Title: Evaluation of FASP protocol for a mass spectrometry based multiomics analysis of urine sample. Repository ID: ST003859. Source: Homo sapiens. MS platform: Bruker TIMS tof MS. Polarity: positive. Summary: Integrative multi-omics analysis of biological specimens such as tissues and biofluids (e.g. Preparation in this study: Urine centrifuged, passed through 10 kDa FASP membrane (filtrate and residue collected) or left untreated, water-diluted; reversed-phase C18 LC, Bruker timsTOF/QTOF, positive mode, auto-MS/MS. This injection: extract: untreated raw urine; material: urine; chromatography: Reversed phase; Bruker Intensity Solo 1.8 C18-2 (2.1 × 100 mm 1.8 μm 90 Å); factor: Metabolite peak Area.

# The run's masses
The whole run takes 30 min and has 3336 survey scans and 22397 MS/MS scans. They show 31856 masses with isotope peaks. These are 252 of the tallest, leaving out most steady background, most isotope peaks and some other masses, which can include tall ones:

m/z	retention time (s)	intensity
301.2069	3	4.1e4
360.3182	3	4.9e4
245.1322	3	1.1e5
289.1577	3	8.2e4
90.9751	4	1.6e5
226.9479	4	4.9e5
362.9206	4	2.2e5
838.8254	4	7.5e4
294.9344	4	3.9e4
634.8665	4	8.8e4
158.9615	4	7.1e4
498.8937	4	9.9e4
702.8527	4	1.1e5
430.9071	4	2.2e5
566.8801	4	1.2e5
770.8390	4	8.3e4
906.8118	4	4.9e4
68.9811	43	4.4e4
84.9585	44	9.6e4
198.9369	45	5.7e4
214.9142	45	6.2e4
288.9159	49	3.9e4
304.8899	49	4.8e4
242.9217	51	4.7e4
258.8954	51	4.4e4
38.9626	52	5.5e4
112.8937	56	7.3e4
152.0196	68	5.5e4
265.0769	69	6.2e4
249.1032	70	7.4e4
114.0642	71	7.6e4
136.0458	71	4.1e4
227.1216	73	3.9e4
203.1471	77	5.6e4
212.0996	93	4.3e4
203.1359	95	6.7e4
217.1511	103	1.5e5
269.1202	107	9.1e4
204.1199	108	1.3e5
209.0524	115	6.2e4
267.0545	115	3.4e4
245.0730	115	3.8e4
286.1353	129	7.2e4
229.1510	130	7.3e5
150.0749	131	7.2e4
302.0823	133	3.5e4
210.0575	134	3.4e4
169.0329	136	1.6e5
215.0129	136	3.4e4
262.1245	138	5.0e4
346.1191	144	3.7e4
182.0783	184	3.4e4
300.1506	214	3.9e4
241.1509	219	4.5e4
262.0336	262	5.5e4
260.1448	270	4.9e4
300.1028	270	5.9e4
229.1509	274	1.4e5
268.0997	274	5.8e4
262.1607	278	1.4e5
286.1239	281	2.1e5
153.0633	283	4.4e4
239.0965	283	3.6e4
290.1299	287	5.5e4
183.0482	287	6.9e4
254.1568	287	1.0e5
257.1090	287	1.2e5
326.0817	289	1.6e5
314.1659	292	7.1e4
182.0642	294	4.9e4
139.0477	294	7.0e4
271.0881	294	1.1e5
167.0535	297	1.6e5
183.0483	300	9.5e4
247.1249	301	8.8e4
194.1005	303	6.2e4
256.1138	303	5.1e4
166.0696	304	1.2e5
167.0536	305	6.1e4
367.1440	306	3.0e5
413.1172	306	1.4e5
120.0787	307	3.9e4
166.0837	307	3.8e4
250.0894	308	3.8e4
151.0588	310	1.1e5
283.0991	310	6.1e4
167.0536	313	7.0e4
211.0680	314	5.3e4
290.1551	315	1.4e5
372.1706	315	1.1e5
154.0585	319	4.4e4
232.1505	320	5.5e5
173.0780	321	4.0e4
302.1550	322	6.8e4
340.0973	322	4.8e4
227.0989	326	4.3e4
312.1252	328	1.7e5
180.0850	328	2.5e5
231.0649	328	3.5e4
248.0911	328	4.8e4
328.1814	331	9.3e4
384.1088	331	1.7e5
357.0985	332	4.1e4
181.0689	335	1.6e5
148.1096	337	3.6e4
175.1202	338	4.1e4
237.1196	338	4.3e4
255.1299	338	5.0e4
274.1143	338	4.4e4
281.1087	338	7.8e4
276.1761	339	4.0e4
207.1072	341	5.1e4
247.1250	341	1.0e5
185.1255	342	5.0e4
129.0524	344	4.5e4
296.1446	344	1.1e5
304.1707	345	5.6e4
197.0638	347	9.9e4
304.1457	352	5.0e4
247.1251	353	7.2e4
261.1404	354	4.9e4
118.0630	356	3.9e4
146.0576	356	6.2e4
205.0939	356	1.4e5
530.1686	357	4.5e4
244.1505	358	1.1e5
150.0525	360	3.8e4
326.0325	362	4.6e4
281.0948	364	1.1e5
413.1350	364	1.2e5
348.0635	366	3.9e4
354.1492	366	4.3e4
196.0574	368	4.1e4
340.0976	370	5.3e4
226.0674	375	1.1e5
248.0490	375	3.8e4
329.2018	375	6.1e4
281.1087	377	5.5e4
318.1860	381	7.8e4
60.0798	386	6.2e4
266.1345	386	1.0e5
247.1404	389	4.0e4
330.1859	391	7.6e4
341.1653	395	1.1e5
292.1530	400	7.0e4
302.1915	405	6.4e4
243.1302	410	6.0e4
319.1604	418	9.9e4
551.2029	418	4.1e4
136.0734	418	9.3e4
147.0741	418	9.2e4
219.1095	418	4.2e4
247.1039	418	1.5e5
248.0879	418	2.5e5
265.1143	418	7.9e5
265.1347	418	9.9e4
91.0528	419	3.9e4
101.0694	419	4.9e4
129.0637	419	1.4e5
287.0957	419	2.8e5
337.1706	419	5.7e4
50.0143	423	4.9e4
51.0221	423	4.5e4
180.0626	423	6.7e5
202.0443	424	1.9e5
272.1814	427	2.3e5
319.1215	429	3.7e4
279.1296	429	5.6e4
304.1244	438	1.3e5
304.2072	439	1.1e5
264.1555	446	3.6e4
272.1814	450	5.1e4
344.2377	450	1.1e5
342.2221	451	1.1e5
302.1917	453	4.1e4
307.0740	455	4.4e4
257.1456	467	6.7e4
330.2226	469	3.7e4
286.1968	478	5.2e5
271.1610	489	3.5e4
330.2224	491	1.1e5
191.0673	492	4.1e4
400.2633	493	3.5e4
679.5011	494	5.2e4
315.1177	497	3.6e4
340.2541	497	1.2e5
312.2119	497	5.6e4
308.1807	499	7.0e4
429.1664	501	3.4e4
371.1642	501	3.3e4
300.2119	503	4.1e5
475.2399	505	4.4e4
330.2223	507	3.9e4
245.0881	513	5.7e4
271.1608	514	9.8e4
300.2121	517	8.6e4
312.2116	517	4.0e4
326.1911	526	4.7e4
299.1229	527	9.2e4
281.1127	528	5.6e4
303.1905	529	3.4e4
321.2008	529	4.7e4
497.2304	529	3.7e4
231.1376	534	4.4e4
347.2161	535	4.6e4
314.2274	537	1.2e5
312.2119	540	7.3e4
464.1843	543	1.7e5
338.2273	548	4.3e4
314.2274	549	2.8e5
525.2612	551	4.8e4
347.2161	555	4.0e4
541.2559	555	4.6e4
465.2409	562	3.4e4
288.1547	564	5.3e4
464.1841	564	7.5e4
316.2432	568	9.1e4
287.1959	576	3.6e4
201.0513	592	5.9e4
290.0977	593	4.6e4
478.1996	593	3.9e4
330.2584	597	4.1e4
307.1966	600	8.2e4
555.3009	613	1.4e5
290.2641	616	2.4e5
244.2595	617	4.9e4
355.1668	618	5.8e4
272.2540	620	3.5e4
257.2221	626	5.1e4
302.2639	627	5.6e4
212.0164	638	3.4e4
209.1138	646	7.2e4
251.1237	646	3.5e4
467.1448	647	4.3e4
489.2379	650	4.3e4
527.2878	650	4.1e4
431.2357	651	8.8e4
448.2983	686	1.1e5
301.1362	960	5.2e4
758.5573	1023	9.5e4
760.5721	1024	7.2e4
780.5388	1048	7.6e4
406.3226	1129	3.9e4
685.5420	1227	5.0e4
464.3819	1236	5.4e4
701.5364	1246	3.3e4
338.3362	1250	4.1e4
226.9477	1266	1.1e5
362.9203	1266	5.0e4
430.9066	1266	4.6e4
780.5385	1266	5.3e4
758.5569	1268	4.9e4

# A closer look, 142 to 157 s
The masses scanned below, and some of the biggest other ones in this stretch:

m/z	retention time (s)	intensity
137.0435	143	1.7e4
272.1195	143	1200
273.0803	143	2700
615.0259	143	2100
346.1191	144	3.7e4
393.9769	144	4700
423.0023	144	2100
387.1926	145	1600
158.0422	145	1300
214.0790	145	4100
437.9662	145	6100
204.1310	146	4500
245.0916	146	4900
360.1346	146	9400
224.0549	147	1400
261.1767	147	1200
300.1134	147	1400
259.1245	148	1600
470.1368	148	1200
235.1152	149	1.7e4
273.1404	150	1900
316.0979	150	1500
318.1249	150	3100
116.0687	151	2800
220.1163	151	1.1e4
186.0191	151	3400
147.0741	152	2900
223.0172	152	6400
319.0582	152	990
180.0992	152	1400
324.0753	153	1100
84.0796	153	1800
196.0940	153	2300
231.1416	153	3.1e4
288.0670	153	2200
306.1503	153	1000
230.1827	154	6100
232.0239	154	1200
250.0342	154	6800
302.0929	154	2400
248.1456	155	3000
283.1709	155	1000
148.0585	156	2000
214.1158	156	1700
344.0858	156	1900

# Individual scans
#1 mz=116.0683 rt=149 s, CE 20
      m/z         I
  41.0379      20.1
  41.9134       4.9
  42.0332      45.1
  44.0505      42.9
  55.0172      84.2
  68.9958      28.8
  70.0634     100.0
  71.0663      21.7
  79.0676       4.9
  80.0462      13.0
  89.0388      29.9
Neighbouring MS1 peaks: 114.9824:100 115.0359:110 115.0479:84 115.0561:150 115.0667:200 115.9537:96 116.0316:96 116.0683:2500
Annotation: Losses from the precursor: CH2O2 to 70.0634, C2H5NO2 to 41.0379. By mass alone: 70.0634 C4H8N+, 55.0172 C3H3O+, 44.0505 C2H6N+, 42.0332 C2H4N+, 41.0379 C3H5+. Commonly read as 70.0634 (proline immonium), though other structures fit.

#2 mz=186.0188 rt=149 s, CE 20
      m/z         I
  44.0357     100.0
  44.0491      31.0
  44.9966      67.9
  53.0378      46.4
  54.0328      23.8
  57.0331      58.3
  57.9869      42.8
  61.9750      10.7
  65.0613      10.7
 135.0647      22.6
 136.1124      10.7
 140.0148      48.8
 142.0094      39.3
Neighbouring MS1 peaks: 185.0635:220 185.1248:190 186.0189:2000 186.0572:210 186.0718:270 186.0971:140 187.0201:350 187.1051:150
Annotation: Ion formula probably C7H8NO3S+. May be an in-source fragment.
Fragment ions:
  44.9966 CHO2+
  53.0378 C4H5+
  54.0328 C3H4N+
  57.0331 C3H5O+
  140.0148 C6H6NOS+ (CH2O2 lost)

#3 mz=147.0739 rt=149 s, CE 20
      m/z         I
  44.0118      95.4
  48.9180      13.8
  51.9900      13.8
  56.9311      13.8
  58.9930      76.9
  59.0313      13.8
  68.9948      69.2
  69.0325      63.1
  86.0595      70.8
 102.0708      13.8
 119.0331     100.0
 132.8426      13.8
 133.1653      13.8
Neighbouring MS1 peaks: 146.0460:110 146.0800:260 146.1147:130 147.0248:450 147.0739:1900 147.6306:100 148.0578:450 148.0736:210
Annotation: Ion formula probably C5H11N2O3+. A better scan would help confirm this. Much of the strong signal is not assigned to this ion.

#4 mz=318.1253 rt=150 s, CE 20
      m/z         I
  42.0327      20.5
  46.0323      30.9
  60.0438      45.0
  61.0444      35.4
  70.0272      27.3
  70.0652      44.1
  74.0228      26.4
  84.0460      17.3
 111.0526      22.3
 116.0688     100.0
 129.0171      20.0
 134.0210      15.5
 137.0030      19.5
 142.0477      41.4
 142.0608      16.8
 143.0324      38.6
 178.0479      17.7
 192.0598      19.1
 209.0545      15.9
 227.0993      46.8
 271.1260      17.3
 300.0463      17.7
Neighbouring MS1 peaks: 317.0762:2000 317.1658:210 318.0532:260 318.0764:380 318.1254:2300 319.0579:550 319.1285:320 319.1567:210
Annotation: By mass alone: 116.0688 C5H10NO2+, 74.0228 C2H4NO2+, 70.0652 C4H8N+, 70.0272 C3H4NO+, 60.0438 C2H6NO+, 42.0327 C2H4N+. Commonly read as 70.0652 (proline immonium), though other structures fit.

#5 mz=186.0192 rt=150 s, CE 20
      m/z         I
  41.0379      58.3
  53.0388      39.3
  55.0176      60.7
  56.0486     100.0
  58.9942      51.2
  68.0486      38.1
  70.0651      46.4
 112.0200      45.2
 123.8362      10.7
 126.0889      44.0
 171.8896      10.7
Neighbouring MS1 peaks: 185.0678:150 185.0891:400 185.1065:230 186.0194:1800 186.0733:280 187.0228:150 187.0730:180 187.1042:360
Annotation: Ion formula probably C7H8NO3S+. May be an in-source fragment.
Fragment ions:
  41.0379 C3H5+
  53.0388 C4H5+
  55.0176 C3H3O+
  56.0486 C3H6N+
  58.9942 C2H3S+
  68.0486 C4H6N+
  70.0651 C4H8N+
  112.0200 C5H6NS+ (C2H2O3 lost)

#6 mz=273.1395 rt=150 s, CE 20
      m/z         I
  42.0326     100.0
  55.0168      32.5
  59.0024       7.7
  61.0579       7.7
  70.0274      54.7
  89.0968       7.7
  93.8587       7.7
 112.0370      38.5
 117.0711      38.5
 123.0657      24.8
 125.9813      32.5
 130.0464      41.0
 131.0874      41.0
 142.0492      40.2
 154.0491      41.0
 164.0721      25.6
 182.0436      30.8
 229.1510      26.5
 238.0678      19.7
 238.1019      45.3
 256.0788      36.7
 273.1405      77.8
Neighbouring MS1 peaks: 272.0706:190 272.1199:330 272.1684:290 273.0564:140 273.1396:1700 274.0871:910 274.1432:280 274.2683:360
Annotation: Losses from the precursor: H2O + NH3 to 238.1019, CO2 to 229.1510. By mass alone: 89.0968 C5H13O+, 70.0274 C3H4NO+, 55.0168 C3H3O+, 42.0326 C2H4N+.

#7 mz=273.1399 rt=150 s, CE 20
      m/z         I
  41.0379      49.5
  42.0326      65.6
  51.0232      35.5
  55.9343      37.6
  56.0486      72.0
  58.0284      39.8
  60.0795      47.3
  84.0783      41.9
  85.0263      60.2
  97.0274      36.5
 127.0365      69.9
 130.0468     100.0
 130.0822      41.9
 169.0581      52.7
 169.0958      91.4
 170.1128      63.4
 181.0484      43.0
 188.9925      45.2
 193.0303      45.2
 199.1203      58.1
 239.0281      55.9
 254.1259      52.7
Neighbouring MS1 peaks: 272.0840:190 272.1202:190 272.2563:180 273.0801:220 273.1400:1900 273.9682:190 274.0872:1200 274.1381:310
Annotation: By mass alone: 60.0795 C3H10N+, 58.0284 C2H4NO+, 56.0486 C3H6N+, 51.0232 C4H3+, 42.0326 C2H4N+, 41.0379 C3H5+.

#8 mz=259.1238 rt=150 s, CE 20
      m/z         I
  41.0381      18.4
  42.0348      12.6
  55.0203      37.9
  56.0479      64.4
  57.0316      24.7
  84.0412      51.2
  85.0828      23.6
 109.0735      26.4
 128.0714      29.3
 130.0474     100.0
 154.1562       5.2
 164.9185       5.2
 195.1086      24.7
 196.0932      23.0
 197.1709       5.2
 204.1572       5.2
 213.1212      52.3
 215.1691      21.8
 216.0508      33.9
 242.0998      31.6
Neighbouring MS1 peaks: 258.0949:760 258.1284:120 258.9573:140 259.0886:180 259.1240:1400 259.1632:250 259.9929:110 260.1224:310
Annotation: Losses from the precursor: NH3 to 242.0998, CH2O2 + H2O to 195.1086, C8H13NO5 to 56.0479. By mass alone: 57.0316 C3H5O+, 56.0479 C3H6N+, 42.0348 C2H4N+, 41.0381 C3H5+.

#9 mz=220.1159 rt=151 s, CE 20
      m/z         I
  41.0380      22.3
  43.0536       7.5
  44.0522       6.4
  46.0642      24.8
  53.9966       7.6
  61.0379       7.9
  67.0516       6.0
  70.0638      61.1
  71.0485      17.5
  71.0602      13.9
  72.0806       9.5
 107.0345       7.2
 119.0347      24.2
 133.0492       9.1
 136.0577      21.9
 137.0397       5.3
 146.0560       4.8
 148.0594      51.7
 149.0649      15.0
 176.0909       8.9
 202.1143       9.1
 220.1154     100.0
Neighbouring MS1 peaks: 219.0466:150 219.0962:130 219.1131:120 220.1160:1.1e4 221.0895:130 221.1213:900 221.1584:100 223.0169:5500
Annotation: Ion formula probably C9H18NO5+. A better scan would help confirm this.
Fragment ions:
  41.0380 C3H5+
  43.0536 C3H7+
  46.0642 C2H8N+
  53.9966 C2NO+
  70.0638 C4H8N+
  71.0485 C4H7O+
  72.0806 C4H10N+
  107.0345 C3H7O4+
  119.0347 C4H7O4+
  133.0492 C5H9O4+ (C4H9NO lost)
  148.0594 C5H10NO4+ (C4H8O lost)
  176.0909 C7H14NO4+ (C2H4O lost)
  220.1154 C9H18NO5+ precursor

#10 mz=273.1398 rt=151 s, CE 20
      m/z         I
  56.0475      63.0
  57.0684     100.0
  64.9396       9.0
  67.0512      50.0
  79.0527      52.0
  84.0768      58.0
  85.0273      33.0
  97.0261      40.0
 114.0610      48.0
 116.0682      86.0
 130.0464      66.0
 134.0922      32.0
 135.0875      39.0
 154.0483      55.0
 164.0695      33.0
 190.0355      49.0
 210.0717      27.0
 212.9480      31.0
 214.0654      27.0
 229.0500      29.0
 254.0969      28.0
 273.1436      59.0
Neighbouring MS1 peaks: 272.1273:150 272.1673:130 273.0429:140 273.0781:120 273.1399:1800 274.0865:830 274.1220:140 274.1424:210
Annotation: Losses from the precursor: C3H9N to 214.0654. By mass alone: 116.0682 C5H10NO2+, 57.0684 C4H9+, 56.0475 C3H6N+.

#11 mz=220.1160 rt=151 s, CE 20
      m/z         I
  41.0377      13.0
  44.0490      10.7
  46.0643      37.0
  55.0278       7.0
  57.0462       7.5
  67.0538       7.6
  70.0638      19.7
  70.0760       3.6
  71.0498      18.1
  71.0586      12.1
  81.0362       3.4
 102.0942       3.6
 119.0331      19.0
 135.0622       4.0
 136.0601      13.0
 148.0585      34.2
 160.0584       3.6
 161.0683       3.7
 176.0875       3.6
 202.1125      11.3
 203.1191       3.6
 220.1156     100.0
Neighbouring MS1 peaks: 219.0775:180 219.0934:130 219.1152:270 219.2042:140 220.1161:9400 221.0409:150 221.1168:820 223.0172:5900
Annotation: Ion formula probably C9H18NO5+. A better scan would help confirm this.
Fragment ions:
  41.0377 C3H5+
  44.0490 C2H6N+
  46.0643 C2H8N+
  67.0538 C5H7+
  70.0638 C4H8N+
  71.0498 C4H7O+
  119.0331 C4H7O4+
  136.0601 C4H10NO4+ (C5H8O lost)
  148.0585 C5H10NO4+ (C4H8O lost)
  160.0584 C6H10NO4+ (C3H8O lost)
  220.1156 C9H18NO5+ precursor

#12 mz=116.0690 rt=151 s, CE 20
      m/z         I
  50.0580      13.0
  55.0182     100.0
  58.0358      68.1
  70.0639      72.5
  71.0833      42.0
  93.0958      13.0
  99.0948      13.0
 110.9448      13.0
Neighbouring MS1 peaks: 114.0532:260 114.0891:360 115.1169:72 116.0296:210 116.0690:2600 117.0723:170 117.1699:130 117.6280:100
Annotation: Ion formula probably C5H10NO2+.
Structure candidates for C5H9NO2 [M+H]+, most likely first:
  Proline, O=C(O)C1CCCN1 (0.35)
  Allylglycine, C=CCC(N)C(=O)O (0.08)
  not listed (0.57)
Fragment ions:
  55.0182 C3H3O+ (C2H7NO lost)
  70.0639 C4H8N+ (CH2O2 lost)

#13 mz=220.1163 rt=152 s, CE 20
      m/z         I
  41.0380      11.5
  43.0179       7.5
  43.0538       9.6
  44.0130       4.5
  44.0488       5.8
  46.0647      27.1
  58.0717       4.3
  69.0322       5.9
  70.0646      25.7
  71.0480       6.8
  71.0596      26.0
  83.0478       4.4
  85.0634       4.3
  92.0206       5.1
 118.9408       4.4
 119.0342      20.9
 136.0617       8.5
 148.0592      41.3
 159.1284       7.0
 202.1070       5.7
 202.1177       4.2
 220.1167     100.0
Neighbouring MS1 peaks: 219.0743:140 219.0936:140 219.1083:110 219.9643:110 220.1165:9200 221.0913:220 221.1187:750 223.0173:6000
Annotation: Ion formula probably C9H18NO5+. A better scan would help confirm this.
Fragment ions:
  41.0380 C3H5+
  43.0179 C2H3O+
  43.0538 C3H7+
  44.0130 CH2NO+
  44.0488 C2H6N+
  46.0647 C2H8N+
  69.0322 C4H5O+
  70.0646 C4H8N+
  71.0480 C4H7O+
  83.0478 C5H7O+
  85.0634 C5H9O+
  119.0342 C4H7O4+
  148.0592 C5H10NO4+ (C4H8O lost)
  202.1070 C9H16NO4+ (H2O lost)
  220.1167 C9H18NO5+ precursor

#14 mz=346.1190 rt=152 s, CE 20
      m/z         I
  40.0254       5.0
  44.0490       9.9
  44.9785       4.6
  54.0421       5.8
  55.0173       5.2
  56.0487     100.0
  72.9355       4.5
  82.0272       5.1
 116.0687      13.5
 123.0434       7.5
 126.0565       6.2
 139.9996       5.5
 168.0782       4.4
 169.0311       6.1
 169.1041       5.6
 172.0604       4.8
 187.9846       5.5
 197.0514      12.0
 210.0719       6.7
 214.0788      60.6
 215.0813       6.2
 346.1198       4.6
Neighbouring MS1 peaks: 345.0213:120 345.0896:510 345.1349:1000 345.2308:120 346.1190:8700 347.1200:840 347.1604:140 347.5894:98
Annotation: Tentatively 3-(3-amino-3-carboxypropyl)uridine, NC(CCn1c(=O)ccn(C2OC(CO)C(O)C2O)c1=O)C(=O)O (C13H19N3O8, [M+H]+).
Structure candidates for C13H19N3O8 [M+H]+, most likely first:
  3-(3-amino-3-carboxypropyl)uridine, NC(CCn1c(=O)ccn(C2OC(CO)C(O)C2O)c1=O)C(=O)O (0.63)
  NC(CC(=O)O)Cn1c(=O)ccn(C2OC(CO)C(O)C2O)c1=O (0.03)
  not listed (0.34)
Fragment ions:
  44.0490 C2H6N+
  55.0173 C3H3O+
  56.0487 C3H6N+
  82.0272 C4H4NO+
  116.0687 C5H10NO2+
  123.0434 C7H7O2+
  168.0782 C12H10N+
  172.0604 C7H10NO4+
  210.0719 C5H12N3O6+
  346.1198 C13H20N3O8+ precursor

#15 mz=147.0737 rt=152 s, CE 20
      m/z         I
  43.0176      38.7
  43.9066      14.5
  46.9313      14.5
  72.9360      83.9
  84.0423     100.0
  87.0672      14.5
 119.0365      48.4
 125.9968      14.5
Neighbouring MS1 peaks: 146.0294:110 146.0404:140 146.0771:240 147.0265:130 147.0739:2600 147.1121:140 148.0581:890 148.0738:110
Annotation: Ion formula probably C5H11N2O3+. A better scan would help confirm this. Much of the strong signal is not assigned to this ion.

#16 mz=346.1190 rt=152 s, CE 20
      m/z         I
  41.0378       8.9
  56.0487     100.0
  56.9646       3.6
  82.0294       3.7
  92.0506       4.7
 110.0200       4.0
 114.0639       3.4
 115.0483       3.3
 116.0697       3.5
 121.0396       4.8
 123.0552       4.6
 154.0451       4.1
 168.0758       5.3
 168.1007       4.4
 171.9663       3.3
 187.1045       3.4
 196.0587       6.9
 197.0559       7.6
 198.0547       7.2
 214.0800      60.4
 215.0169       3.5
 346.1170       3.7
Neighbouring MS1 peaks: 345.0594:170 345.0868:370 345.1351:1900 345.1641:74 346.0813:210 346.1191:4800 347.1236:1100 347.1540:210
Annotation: Tentatively 3-(3-amino-3-carboxypropyl)uridine, NC(CCn1c(=O)ccn(C2OC(CO)C(O)C2O)c1=O)C(=O)O (C13H19N3O8, [M+H]+).
Structure candidates for C13H19N3O8 [M+H]+, most likely first:
  3-(3-amino-3-carboxypropyl)uridine, NC(CCn1c(=O)ccn(C2OC(CO)C(O)C2O)c1=O)C(=O)O (0.63)
  NC(CC(=O)O)Cn1c(=O)ccn(C2OC(CO)C(O)C2O)c1=O (0.03)
  not listed (0.34)
Fragment ions:
  41.0378 C3H5+
  56.0487 C3H6N+
  92.0506 C6H6N+
  121.0396 C6H5N2O+
  123.0552 C6H7N2O+
  168.0758 C7H10N3O2+
  168.1007 C9H14NO2+
  196.0587 C9H10NO4+
  197.0559 C8H9N2O4+
  198.0547 C12H8NO2+
  214.0800 C8H12N3O4+

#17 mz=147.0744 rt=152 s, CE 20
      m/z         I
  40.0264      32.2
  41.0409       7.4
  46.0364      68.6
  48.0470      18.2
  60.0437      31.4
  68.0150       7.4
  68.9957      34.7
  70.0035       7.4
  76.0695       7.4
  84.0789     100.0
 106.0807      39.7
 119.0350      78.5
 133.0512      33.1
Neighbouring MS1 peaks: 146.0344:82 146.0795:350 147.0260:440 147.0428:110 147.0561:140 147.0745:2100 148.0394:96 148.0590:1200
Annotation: Ion formula probably C5H11N2O3+. A better scan would help confirm this. Much of the strong signal is not assigned to this ion.

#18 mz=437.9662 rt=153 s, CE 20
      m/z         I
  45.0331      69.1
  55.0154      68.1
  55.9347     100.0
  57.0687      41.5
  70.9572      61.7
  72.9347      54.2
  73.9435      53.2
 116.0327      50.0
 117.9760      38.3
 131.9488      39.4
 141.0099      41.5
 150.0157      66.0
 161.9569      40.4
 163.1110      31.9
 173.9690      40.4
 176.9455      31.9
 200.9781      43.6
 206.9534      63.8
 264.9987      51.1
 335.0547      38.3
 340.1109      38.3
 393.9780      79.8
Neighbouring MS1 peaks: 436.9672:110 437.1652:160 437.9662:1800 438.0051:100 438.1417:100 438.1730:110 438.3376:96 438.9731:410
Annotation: Losses from the precursor: CO2 to 393.9780. By mass alone: 116.0327 C4H6NO3+, 57.0687 C4H9+, 45.0331 C2H5O+.

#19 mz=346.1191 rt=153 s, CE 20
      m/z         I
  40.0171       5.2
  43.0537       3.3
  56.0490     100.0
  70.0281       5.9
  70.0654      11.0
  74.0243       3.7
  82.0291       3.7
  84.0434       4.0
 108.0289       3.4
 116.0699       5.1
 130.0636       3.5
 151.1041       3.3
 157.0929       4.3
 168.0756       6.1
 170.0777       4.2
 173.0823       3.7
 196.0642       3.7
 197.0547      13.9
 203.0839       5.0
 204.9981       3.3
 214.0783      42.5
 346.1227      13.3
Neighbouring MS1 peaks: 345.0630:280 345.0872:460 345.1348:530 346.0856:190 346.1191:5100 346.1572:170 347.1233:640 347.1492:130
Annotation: Tentatively 3-(3-amino-3-carboxypropyl)uridine, NC(CCn1c(=O)ccn(C2OC(CO)C(O)C2O)c1=O)C(=O)O (C13H19N3O8, [M+H]+).
Structure candidates for C13H19N3O8 [M+H]+, most likely first:
  3-(3-amino-3-carboxypropyl)uridine, NC(CCn1c(=O)ccn(C2OC(CO)C(O)C2O)c1=O)C(=O)O (0.63)
  NC(CC(=O)O)Cn1c(=O)ccn(C2OC(CO)C(O)C2O)c1=O (0.03)
  not listed (0.34)
Fragment ions:
  40.0171 C2H2N+
  56.0490 C3H6N+
  70.0281 C3H4NO+
  70.0654 C4H8N+
  84.0434 C4H6NO+
  116.0699 C5H10NO2+
  168.0756 C7H10N3O2+
  170.0777 C3H12N3O5+
  197.0547 C8H9N2O4+
  346.1227 C13H20N3O8+ precursor

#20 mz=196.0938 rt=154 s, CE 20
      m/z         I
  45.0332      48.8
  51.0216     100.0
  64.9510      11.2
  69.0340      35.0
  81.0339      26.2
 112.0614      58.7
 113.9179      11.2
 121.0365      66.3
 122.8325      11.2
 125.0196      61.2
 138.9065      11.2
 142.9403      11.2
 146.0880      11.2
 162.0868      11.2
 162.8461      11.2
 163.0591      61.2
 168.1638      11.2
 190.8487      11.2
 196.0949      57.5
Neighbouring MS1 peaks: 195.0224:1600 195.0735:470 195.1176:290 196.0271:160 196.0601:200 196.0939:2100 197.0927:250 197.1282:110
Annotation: Ion formula probably C10H14NO3+. A better scan would help confirm this.

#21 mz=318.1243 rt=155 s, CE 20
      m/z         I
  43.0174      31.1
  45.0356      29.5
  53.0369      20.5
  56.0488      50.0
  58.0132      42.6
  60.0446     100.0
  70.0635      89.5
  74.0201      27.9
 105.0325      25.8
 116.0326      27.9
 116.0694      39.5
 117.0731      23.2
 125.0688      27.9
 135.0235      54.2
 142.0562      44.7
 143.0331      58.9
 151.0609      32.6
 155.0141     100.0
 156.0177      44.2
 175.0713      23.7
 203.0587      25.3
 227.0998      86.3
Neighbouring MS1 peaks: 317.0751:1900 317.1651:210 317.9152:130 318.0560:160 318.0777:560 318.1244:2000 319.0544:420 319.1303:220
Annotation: By mass alone: 116.0694 C5H10NO2+, 116.0326 C4H6NO3+, 70.0635 C4H8N+, 60.0446 C2H6NO+, 56.0488 C3H6N+, 43.0174 C2H3O+. Commonly read as 70.0635 (proline immonium), though other structures fit.

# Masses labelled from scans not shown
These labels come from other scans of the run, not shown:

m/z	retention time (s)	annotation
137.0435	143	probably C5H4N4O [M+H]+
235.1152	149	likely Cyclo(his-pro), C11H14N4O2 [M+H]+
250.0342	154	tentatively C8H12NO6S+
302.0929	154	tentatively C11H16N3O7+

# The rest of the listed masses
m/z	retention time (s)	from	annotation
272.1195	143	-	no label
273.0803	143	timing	probably [2M+H]+ of the molecule that gives 137.0435 (C5H4N4O)
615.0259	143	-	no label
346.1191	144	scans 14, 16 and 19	tentatively 3-(3-amino-3-carboxypropyl)uridine, C13H19N3O8 [M+H]+
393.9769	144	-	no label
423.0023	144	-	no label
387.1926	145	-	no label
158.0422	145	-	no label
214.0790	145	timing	probably an in-source fragment of the molecule that gives 346.1191 (tentatively 3-(3-amino-3-carboxypropyl)uridine)
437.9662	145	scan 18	no label
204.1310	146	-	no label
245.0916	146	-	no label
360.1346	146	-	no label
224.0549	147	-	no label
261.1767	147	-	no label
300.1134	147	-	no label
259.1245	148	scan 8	no label
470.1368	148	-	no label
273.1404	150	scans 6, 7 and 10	no label
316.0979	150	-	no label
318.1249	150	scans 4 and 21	no label
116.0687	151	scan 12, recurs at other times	tentatively C5H10NO2+ (perhaps background, or a peak's tail)
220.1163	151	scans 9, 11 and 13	tentatively C9H18NO5+
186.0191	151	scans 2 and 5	tentatively C7H8NO3S+
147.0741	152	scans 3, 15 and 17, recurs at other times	tentatively C5H11N2O3+ (the spectrum may be mixed) (perhaps background, or a peak's tail)
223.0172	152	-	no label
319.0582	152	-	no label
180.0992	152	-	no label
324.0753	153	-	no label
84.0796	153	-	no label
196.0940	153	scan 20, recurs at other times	tentatively C10H14NO3+ (perhaps background, or a peak's tail)
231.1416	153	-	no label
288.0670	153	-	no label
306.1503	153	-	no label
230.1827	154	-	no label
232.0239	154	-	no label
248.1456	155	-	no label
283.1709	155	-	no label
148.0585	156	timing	probably an in-source fragment of the molecule that gives 220.1163 (tentatively C9H18NO5+)
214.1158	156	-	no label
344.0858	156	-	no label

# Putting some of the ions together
- At 143 s, 2 masses probably come from one molecule, C5H4N4O: 137.0435 [M+H]+ and 273.0803 [2M+H]+.
- At 144 s, 2 masses probably come from one molecule, tentatively 3-(3-amino-3-carboxypropyl)uridine (C13H19N3O8): 346.1191 [M+H]+ and 214.0790 fragment.